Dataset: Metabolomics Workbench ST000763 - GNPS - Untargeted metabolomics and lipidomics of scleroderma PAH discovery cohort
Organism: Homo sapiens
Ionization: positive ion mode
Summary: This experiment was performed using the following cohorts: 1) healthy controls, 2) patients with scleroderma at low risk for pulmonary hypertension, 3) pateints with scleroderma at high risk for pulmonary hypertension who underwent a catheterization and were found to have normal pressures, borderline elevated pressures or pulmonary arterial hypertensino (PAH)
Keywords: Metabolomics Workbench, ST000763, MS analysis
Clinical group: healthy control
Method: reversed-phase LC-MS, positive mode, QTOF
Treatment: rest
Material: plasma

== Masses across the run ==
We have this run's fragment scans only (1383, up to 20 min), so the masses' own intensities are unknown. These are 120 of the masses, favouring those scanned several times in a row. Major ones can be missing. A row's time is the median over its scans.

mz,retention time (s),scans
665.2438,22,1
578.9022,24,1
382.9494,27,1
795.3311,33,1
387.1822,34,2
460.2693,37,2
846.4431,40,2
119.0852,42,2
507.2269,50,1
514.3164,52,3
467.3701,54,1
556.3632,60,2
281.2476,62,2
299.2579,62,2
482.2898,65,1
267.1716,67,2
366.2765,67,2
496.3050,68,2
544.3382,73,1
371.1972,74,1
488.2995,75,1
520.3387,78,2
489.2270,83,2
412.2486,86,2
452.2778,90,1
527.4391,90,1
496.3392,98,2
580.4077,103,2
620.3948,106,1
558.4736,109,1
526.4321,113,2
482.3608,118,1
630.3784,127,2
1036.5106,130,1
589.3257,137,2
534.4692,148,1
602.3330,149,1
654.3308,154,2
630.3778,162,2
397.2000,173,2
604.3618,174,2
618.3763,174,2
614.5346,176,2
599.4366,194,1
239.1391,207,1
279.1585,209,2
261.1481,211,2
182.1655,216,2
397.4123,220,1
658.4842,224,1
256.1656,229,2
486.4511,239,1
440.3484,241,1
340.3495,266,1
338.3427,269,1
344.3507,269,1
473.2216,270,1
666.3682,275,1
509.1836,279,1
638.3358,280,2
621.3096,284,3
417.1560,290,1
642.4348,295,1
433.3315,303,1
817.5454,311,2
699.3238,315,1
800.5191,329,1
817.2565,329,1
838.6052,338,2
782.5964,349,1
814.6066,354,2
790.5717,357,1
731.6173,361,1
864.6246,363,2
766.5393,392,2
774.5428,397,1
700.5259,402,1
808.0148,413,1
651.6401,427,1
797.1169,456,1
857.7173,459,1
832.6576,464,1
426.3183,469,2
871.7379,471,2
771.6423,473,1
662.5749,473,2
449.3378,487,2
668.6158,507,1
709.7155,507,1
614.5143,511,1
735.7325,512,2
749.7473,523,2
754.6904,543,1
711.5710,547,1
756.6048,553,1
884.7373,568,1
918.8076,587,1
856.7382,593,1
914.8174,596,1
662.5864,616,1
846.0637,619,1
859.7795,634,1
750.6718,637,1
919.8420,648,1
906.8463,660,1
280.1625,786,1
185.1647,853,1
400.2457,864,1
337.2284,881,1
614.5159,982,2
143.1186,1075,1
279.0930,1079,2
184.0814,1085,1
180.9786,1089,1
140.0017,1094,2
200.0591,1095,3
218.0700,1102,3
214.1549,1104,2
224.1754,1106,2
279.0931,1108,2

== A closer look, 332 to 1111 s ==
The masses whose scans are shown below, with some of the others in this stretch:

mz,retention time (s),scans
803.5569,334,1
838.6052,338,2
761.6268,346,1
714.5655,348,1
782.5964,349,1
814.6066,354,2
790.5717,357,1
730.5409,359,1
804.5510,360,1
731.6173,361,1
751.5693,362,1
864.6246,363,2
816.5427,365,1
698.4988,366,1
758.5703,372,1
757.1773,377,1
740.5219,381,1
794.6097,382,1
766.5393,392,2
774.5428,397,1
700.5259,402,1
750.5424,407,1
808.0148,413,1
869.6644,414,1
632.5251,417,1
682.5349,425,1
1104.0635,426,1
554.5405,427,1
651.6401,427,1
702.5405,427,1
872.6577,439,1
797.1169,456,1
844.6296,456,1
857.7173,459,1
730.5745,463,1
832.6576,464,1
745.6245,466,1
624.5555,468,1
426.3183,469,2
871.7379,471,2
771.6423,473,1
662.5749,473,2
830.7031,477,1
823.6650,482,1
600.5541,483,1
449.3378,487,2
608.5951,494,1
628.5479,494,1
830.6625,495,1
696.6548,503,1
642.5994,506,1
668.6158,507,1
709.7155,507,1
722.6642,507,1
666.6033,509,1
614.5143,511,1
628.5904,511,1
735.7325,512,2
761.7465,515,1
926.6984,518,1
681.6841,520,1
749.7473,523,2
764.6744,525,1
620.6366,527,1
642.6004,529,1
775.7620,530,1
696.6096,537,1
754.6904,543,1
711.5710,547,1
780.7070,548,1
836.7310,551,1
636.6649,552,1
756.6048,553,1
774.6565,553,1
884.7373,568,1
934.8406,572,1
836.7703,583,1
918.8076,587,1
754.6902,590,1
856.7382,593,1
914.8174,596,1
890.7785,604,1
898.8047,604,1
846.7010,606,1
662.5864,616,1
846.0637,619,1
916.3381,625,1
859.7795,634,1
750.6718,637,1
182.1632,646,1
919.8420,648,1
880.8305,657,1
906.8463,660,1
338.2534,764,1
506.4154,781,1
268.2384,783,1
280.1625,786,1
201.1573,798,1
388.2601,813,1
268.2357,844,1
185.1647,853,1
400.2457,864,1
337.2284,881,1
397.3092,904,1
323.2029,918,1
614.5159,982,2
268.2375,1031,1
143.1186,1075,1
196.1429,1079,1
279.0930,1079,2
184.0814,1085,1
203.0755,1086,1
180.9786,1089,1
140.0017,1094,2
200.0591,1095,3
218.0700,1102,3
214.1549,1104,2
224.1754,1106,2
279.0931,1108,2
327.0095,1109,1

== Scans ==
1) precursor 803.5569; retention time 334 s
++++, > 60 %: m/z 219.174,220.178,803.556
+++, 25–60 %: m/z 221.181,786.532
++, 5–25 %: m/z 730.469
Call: Ion formula probably C48H73N4O6+. What was isolated is the M+2 isotope of that ion. Estimated probability 0.67.

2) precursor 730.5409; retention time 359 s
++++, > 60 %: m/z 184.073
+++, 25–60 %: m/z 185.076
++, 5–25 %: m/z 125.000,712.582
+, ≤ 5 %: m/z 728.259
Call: phosphatidylcholine; PC 32:2; C40H76NO8P; [M+H]+. Only the total of carbons and double bonds is known.
Peak formulas, by exact mass:
m/z 125.000 C2H6O4P+
m/z 184.073 C5H15NO4P+

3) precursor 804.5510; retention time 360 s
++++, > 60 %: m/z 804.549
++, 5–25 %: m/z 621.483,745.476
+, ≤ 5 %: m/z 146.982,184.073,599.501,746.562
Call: C44H80NNaO8P+; most likely C44H80NO8P as [M+Na]+. No structure assigned. Estimated probability 0.91. Likely class: Glycerophospholipids.
Peak formulas, by exact mass:
m/z 146.982 C2H5NaO4P+
m/z 745.476 C41H71NaO8P+ (loss of C3H9N)
m/z 804.549 C44H80NNaO8P+ (precursor)

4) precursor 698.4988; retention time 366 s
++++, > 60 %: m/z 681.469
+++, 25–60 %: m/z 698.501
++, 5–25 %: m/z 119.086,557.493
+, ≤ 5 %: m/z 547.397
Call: Ion formula probably C42H68NO7+. Estimated probability 0.58.
Peak formulas, by exact mass:
m/z 119.086 C9H11+
m/z 547.397 C33H55O6+
m/z 557.493 C37H65O3+
m/z 681.469 C42H65O7+ (loss of NH3)
m/z 698.501 C42H68NO7+ (precursor)

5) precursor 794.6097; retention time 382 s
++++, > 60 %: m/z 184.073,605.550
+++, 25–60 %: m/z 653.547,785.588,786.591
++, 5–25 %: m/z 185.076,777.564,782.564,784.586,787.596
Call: ether phosphatidylcholine; PC O-38:5; C46H84NO7P; [M+H]+.
Peak formulas, by exact mass:
m/z 184.073 C5H15NO4P+
m/z 605.550 C39H73O4+

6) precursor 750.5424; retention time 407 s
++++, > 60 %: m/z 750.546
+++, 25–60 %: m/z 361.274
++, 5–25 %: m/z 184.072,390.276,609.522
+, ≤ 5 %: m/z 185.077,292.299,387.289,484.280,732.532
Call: Ion formula C43H77NO7P+; adduct and structure open. Estimated probability 0.99. Likely class: Glycerophospholipids.
Peak formulas, by exact mass:
m/z 184.072 C5H15NO4P+
m/z 292.299 C20H38N+
m/z 361.274 C23H37O3+
m/z 387.289 C25H39O3+
m/z 390.276 C20H41NO4P+
m/z 732.532 C43H75NO6P+ (loss of H2O)
m/z 750.546 C43H77NO7P+ (precursor)

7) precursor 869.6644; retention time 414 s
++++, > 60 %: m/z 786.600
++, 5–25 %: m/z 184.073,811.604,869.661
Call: Ion formula probably C49H92N2O8P+.

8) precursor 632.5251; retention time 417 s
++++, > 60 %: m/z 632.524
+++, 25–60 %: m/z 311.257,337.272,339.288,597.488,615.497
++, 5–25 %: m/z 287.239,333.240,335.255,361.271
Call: [M+NH4]+ of DG 36:5, C39H66O5 (rule-based lipid annotation).
Peak formulas, by exact mass:
m/z 311.257 C19H35O3+
m/z 337.272 C21H37O3+
m/z 339.288 C21H39O3+
m/z 597.488 C39H65O4+ (loss of H2O + NH3)
m/z 615.497 C39H67O5+ (loss of NH3)
m/z 632.524 C39H70NO5+ (precursor)

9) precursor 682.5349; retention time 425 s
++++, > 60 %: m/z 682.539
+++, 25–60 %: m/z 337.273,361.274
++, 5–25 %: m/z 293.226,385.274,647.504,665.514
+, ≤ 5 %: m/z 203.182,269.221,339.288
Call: Ion formula probably C43H72NO5+.
Peak formulas, by exact mass:
m/z 293.226 C22H29+
m/z 337.273 C21H37O3+
m/z 339.288 C21H39O3+
m/z 361.274 C23H37O3+
m/z 385.274 C25H37O3+
m/z 647.504 C43H67O4+ (loss of H2O + NH3)
m/z 665.514 C43H69O5+ (loss of NH3)
m/z 682.539 C43H72NO5+ (precursor)

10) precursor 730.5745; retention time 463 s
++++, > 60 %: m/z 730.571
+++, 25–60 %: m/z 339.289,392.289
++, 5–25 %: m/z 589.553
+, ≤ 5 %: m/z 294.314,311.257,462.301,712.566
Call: Ion formula C41H81NO7P+; adduct and structure open. Estimated probability 1.00.
Peak formulas, by exact mass:
m/z 311.257 C19H35O3+
m/z 339.289 C21H39O3+
m/z 462.301 C23H45NO6P+
m/z 589.553 C39H73O3+
m/z 712.566 C41H79NO6P+ (loss of H2O)
m/z 730.571 C41H81NO7P+ (precursor)

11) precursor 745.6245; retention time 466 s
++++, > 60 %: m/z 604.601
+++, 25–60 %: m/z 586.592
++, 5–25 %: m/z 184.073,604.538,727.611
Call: Ion formula C42H86N2O6P+; adduct and structure open. Estimated probability 1.00. Likely class: Organic phosphoric acids and derivatives.
Peak formulas, by exact mass:
m/z 184.073 C5H15NO4P+
m/z 586.592 C40H76NO+
m/z 604.601 C40H78NO2+
m/z 727.611 C42H84N2O5P+ (loss of H2O)

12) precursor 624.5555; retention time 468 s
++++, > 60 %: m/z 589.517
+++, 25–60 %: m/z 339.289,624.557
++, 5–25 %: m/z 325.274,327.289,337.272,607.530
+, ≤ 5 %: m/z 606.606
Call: C38H74NO5+; most likely C38H70O5 as [M+NH4]+. No structure assigned. Estimated probability 0.99. Likely class: Glycerolipids.
Peak formulas, by exact mass:
m/z 325.274 C20H37O3+
m/z 327.289 C20H39O3+
m/z 337.272 C21H37O3+
m/z 339.289 C21H39O3+
m/z 589.517 C38H69O4+ (loss of H2O + NH3)
m/z 607.530 C38H71O5+ (loss of NH3)
m/z 624.557 C38H74NO5+ (precursor)

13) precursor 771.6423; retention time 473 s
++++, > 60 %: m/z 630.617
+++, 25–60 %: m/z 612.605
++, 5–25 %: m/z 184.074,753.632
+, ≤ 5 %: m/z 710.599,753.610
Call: Ion formula C44H88N2O6P+; adduct and structure open. Estimated probability 0.97. Likely class: Organic phosphoric acids and derivatives.
Peak formulas, by exact mass:
m/z 184.074 C5H15NO4P+
m/z 630.617 C42H80NO2+

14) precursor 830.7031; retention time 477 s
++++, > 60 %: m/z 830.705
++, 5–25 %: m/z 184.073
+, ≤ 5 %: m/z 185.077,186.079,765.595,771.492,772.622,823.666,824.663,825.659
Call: Level 3: PC O-40:1 | C48H96NO7P | [M+H]+.
Peak formulas, by exact mass:
m/z 184.073 C5H15NO4P+
m/z 772.622 C44H87NO7P+ (loss of C4H10)
m/z 830.705 C48H97NO7P+ (precursor)

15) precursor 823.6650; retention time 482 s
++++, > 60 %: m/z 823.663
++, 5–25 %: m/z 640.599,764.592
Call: [M+Na]+ of SM 41:1;O2, C46H93N2O6P. Estimated probability 0.95.
Peak formulas, by exact mass:
m/z 764.592 C43H84NNaO6P+ (loss of C3H9N)
m/z 823.663 C46H93N2NaO6P+ (precursor)

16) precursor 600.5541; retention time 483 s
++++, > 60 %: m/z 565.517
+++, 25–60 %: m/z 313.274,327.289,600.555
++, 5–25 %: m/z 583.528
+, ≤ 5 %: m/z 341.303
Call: Fragments are those of a diacylglycerol. Mass fits DG 16:0_17:0, C36H70O5, as [M+NH4]+.
Peak formulas, by exact mass:
m/z 313.274 C19H37O3+
m/z 327.289 C20H39O3+
m/z 565.517 C36H69O4+ (loss of H2O + NH3)
m/z 583.528 C36H71O5+ (loss of NH3)
m/z 600.555 C36H74NO5+ (precursor)

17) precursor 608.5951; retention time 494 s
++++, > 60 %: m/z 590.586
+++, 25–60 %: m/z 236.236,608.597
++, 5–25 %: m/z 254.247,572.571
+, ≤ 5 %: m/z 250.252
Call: Ion formula C39H78NO3+; adduct and structure open. Estimated probability 1.00. Likely class: Sphingolipids.
Peak formulas, by exact mass:
m/z 236.236 C16H30N+
m/z 250.252 C17H32N+
m/z 254.247 C16H32NO+
m/z 590.586 C39H76NO2+ (loss of H2O)
m/z 608.597 C39H78NO3+ (precursor)

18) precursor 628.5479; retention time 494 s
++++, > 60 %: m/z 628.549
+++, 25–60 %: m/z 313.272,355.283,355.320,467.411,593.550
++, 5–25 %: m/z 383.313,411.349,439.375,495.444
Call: Ion formula C37H74NO6+; adduct and structure open. Estimated probability 0.98. Likely class: Glycerolipids. A better scan would help confirm this.
Peak formulas, by exact mass:
m/z 313.272 C19H37O3+
m/z 355.283 C21H39O4+
m/z 355.320 C22H43O3+
m/z 411.349 C25H47O4+
m/z 467.411 C29H55O4+
m/z 495.444 C34H57NO+•
m/z 628.549 C37H74NO6+ (precursor)

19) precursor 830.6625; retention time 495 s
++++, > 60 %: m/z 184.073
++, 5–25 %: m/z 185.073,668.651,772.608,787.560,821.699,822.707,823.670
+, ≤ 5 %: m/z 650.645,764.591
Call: Fragments are those of a phosphatidylcholine. Mass fits PC 39:1, C47H92NO8P, as [M+H]+.
Peak formulas, by exact mass:
m/z 184.073 C5H15NO4P+
m/z 650.645 C42H84NO3+
m/z 764.591 C45H83NO6P+

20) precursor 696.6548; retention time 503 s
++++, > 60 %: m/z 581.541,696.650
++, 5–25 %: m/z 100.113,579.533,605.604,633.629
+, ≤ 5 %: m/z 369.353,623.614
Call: Ion formula probably C43H86NO5+. Estimated probability 0.77. Likely class: Glycerolipids.
Peak formulas, by exact mass:
m/z 100.113 C6H14N+
m/z 369.353 C27H45+
m/z 579.533 C37H71O4+
m/z 696.650 C43H86NO5+ (precursor)

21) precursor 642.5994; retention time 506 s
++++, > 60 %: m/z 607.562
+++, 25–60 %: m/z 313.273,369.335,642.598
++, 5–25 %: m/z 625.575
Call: Level 3: DG 16:0_20:0 | C39H76O5 | [M+NH4]+.
Peak formulas, by exact mass:
m/z 313.273 C19H37O3+
m/z 369.335 C23H45O3+
m/z 625.575 C39H77O5+ (loss of NH3)
m/z 642.598 C39H80NO5+ (precursor)

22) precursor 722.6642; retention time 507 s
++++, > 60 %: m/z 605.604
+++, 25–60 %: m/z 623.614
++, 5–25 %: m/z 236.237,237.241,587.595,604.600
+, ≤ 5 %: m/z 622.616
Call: Ion formula probably C45H88NO5+. Estimated probability 0.57.
Peak formulas, by exact mass:
m/z 236.237 C16H30N+
m/z 604.600 C40H78NO2+
m/z 605.604 C44H77+
m/z 622.616 C40H80NO3+
m/z 623.614 C44H79O+

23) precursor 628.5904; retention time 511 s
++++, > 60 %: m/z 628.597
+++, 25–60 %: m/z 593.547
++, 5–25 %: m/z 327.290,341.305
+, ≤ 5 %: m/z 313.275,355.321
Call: Level 3: DG 17:0_18:0 | C38H74O5 | [M+NH4]+.
Peak formulas, by exact mass:
m/z 313.275 C19H37O3+
m/z 327.290 C20H39O3+
m/z 341.305 C21H41O3+
m/z 355.321 C22H43O3+
m/z 593.547 C38H73O4+ (loss of H2O + NH3)

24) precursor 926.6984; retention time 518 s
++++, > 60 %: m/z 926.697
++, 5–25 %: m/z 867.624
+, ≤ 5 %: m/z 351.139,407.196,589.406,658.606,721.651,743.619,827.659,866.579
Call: [M+Na]+ of PC O-46:6, C54H98NO7P. Estimated probability 0.90.
Peak formulas, by exact mass:
m/z 407.196 C20H33NaO5P+
m/z 867.624 C51H89NaO7P+ (loss of C3H9N)
m/z 926.697 C54H98NNaO7P+ (precursor)

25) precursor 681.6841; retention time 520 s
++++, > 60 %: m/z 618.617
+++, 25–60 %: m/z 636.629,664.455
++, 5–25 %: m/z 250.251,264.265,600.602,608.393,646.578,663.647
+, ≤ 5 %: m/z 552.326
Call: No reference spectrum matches. Ranked ion formulas (unconfirmed): C43H89N2O3+, score 0.41. Precursor loses C2H7N to 636.629.

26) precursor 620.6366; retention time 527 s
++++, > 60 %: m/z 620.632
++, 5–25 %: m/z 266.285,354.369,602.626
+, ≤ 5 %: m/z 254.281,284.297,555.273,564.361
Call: Ion formula C41H82NO2+; adduct and structure open. Estimated probability 1.00. Likely class: Sphingolipids.
Possible structures for C41H81NO2 [M+H]+ (probability):
CCCCCCCCCCCCCC=CC(O)C(C)NC(=O)CCCCCCCCCCCCCCCCCCCCCC (in silico) 21%
not listed 79%
Peak formulas, by exact mass:
m/z 266.285 C18H36N+
m/z 602.626 C41H80NO+ (loss of H2O)
m/z 620.632 C41H82NO2+ (precursor)

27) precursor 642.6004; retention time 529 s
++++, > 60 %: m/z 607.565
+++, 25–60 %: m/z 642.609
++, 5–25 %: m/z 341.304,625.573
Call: Ion formula probably C39H80NO5+.
Peak formulas, by exact mass:
m/z 341.304 C21H41O3+
m/z 607.565 C39H75O4+ (loss of H2O + NH3)
m/z 642.609 C39H80NO5+ (precursor)

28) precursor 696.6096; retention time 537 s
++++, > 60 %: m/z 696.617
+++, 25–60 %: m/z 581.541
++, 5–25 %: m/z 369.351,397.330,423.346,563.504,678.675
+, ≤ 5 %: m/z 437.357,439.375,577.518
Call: Ion formula probably C42H82NO6+. A better scan would help confirm this. Estimated probability 0.72.
Peak formulas, by exact mass:
m/z 369.351 C27H45+
m/z 397.330 C24H45O4+
m/z 423.346 C26H47O4+
m/z 563.504 C36H67O4+
m/z 577.518 C37H69O4+
m/z 696.617 C42H82NO6+ (precursor)

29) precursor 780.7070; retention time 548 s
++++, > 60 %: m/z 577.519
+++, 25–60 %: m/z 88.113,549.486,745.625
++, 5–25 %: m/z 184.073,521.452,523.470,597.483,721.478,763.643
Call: Ion formula C48H94NO6+; adduct and structure open. Estimated probability 0.94. Likely class: Glycerolipids.
Peak formulas, by exact mass:
m/z 523.470 C33H63O4+
m/z 549.486 C35H65O4+
m/z 577.519 C37H69O4+

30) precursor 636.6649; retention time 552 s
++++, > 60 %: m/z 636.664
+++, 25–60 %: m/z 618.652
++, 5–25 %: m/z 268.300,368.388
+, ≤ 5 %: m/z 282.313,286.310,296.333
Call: Ion formula C42H86NO2+; adduct and structure open. Estimated probability 1.00.
Peak formulas, by exact mass:
m/z 268.300 C18H38N+
m/z 286.310 C18H40NO+
m/z 296.333 C20H42N+
m/z 368.388 C24H50NO+
m/z 618.652 C42H84NO+ (loss of H2O)
m/z 636.664 C42H86NO2+ (precursor)

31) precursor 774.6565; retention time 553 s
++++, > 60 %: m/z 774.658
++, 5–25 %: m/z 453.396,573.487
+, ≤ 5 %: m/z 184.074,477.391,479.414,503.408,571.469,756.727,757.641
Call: Lipid: TG 45:4 (C48H84O6, [M+NH4]+).
Peak formulas, by exact mass:
m/z 453.396 C28H53O4+
m/z 477.391 C30H53O4+
m/z 503.408 C32H55O4+
m/z 571.469 C37H63O4+
m/z 573.487 C37H65O4+
m/z 774.658 C48H88NO6+ (precursor)

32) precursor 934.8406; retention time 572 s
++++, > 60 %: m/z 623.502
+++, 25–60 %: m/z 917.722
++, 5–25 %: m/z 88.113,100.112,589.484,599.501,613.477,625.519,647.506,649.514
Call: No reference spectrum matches. Formula: undetermined. Small ions: 100.112 C6H14N+, 88.113 C5H14N+.

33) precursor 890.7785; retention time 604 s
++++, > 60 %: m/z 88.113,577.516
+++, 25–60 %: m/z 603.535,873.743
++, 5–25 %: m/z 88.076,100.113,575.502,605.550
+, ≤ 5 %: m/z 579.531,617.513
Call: Ion formula probably C55H104NO7+. The call may need more than this one scan. Estimated probability 0.54.
Peak formulas, by exact mass:
m/z 575.502 C37H67O4+
m/z 577.516 C37H69O4+
m/z 603.535 C39H71O4+
m/z 605.550 C39H73O4+
m/z 617.513 C39H69O5+

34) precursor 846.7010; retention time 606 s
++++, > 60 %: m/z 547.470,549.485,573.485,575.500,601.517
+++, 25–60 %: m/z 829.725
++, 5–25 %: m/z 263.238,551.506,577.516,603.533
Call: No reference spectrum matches. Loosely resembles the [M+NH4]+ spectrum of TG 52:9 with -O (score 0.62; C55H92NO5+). Formula: undetermined.

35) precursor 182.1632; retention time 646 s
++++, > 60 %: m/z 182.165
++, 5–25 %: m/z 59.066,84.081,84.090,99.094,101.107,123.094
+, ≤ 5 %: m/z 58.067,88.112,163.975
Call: Ion formula probably C10H20N3+.

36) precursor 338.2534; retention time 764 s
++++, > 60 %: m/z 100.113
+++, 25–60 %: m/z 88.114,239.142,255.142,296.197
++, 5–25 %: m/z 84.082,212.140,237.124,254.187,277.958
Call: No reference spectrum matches. Formula: undetermined. Small ions: 100.113 C6H14N+.

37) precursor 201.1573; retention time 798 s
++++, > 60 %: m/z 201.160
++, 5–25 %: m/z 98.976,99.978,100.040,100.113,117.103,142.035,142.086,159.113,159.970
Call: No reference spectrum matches. Formula: undetermined.

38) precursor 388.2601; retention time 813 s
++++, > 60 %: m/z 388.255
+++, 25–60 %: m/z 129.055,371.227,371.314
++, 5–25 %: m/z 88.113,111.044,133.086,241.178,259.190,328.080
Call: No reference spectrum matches. Formula: undetermined. Small ions: 111.044 C6H7O2+.

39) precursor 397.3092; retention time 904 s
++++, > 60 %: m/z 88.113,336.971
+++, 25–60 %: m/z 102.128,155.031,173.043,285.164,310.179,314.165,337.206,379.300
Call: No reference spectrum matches. Formula: undetermined. Precursor loses H2O to 379.300. Small ions: 102.128 C6H16N+.

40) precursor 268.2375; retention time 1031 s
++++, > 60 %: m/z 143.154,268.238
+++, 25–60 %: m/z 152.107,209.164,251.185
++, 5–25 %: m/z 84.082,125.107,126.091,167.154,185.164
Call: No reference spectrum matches. Formula: undetermined. Precursor loses C3H9N to 209.164. Small ions: 167.154 C10H19N2+, 143.154 C8H19N2+, 126.091 C7H12NO+, 125.107 C7H13N2+.

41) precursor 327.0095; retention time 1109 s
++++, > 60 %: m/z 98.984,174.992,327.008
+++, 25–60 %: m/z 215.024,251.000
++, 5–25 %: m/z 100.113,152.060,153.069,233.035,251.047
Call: C9H19Cl3O4P+; most likely C9H18Cl3O4P as [M+H]+. No structure assigned.

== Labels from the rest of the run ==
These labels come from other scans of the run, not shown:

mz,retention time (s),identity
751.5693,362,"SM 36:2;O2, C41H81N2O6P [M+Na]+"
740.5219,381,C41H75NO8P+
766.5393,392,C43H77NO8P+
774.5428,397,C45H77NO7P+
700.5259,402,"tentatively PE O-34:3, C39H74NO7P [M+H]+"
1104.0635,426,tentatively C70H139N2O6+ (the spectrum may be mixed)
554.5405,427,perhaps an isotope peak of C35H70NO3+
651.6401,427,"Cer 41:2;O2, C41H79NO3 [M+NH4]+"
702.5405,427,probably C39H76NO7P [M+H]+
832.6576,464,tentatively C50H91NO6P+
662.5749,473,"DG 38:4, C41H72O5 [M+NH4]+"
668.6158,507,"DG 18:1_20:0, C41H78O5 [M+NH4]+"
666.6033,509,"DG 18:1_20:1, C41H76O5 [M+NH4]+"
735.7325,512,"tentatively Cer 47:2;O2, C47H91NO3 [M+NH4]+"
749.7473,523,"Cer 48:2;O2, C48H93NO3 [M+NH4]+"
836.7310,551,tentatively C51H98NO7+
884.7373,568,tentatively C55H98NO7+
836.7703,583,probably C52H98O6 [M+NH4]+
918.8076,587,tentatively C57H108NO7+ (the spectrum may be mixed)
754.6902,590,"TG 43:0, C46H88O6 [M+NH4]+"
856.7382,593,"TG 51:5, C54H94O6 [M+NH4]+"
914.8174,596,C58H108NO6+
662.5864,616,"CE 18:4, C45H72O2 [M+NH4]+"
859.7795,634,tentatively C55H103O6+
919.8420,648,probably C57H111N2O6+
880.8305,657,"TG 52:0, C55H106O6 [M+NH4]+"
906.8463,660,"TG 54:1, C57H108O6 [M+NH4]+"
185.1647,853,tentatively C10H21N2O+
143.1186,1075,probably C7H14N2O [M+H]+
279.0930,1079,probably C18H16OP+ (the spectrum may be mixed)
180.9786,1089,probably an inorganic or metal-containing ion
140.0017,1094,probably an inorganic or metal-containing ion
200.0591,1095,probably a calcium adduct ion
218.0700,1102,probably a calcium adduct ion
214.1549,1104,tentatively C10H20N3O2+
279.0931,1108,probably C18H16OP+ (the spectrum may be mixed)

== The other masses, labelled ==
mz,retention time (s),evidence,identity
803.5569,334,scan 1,perhaps an isotope peak of C48H73N4O6+
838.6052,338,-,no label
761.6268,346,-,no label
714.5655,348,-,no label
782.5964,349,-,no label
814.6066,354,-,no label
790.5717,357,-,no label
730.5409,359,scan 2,"PC 32:2, C40H76NO8P [M+H]+"
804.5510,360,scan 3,probably C44H80NO8P [M+Na]+
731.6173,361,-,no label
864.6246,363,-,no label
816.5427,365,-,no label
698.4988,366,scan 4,tentatively C42H68NO7+
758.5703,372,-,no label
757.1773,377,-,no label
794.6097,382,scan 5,"PC O-38:5, C46H84NO7P [M+H]+"
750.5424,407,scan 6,C43H77NO7P+
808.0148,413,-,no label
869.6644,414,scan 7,perhaps an isotope peak of C49H92N2O8P+
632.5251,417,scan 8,"DG 36:5, C39H66O5 [M+NH4]+"
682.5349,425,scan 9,tentatively C43H72NO5+
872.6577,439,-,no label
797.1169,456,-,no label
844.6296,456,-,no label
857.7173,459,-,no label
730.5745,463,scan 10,C41H81NO7P+
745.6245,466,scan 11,C42H86N2O6P+
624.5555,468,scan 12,probably C38H70O5 [M+NH4]+
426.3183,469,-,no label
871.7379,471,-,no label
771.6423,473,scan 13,C44H88N2O6P+
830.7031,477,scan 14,"PC O-40:1, C48H96NO7P [M+H]+"
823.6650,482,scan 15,"SM 41:1;O2, C46H93N2O6P [M+Na]+"
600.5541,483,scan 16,"DG 16:0_17:0, C36H70O5 [M+NH4]+"
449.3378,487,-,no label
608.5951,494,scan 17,C39H78NO3+
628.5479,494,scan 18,probably C37H74NO6+
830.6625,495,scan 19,"PC 39:1, C47H92NO8P [M+H]+"
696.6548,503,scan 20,tentatively C43H86NO5+
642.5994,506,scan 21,"DG 16:0_20:0, C39H76O5 [M+NH4]+"
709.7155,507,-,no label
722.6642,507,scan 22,tentatively C45H88NO5+
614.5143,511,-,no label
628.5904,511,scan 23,"DG 17:0_18:0, C38H74O5 [M+NH4]+"
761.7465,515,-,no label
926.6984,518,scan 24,"PC O-46:6, C54H98NO7P [M+Na]+"
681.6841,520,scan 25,no label
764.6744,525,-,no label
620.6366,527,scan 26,C41H82NO2+
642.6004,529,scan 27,tentatively C39H80NO5+
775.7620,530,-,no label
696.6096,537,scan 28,tentatively C42H82NO6+
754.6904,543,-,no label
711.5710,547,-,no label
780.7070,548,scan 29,C48H94NO6+
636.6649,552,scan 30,C42H86NO2+
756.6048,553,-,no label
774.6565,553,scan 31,"TG 45:4, C48H84O6 [M+NH4]+"
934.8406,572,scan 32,no label
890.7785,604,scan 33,tentatively C55H104NO7+
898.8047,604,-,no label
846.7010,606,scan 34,no label
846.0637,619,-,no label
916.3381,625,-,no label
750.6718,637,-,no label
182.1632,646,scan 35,tentatively C10H20N3+
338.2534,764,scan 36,no label
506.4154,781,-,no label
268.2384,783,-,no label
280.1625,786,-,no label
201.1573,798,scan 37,no label
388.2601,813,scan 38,no label
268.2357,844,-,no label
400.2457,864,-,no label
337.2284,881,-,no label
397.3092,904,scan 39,no label
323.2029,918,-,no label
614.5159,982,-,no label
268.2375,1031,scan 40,no label
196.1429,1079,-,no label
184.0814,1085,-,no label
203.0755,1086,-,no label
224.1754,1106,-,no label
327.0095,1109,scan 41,probably C9H18Cl3O4P [M+H]+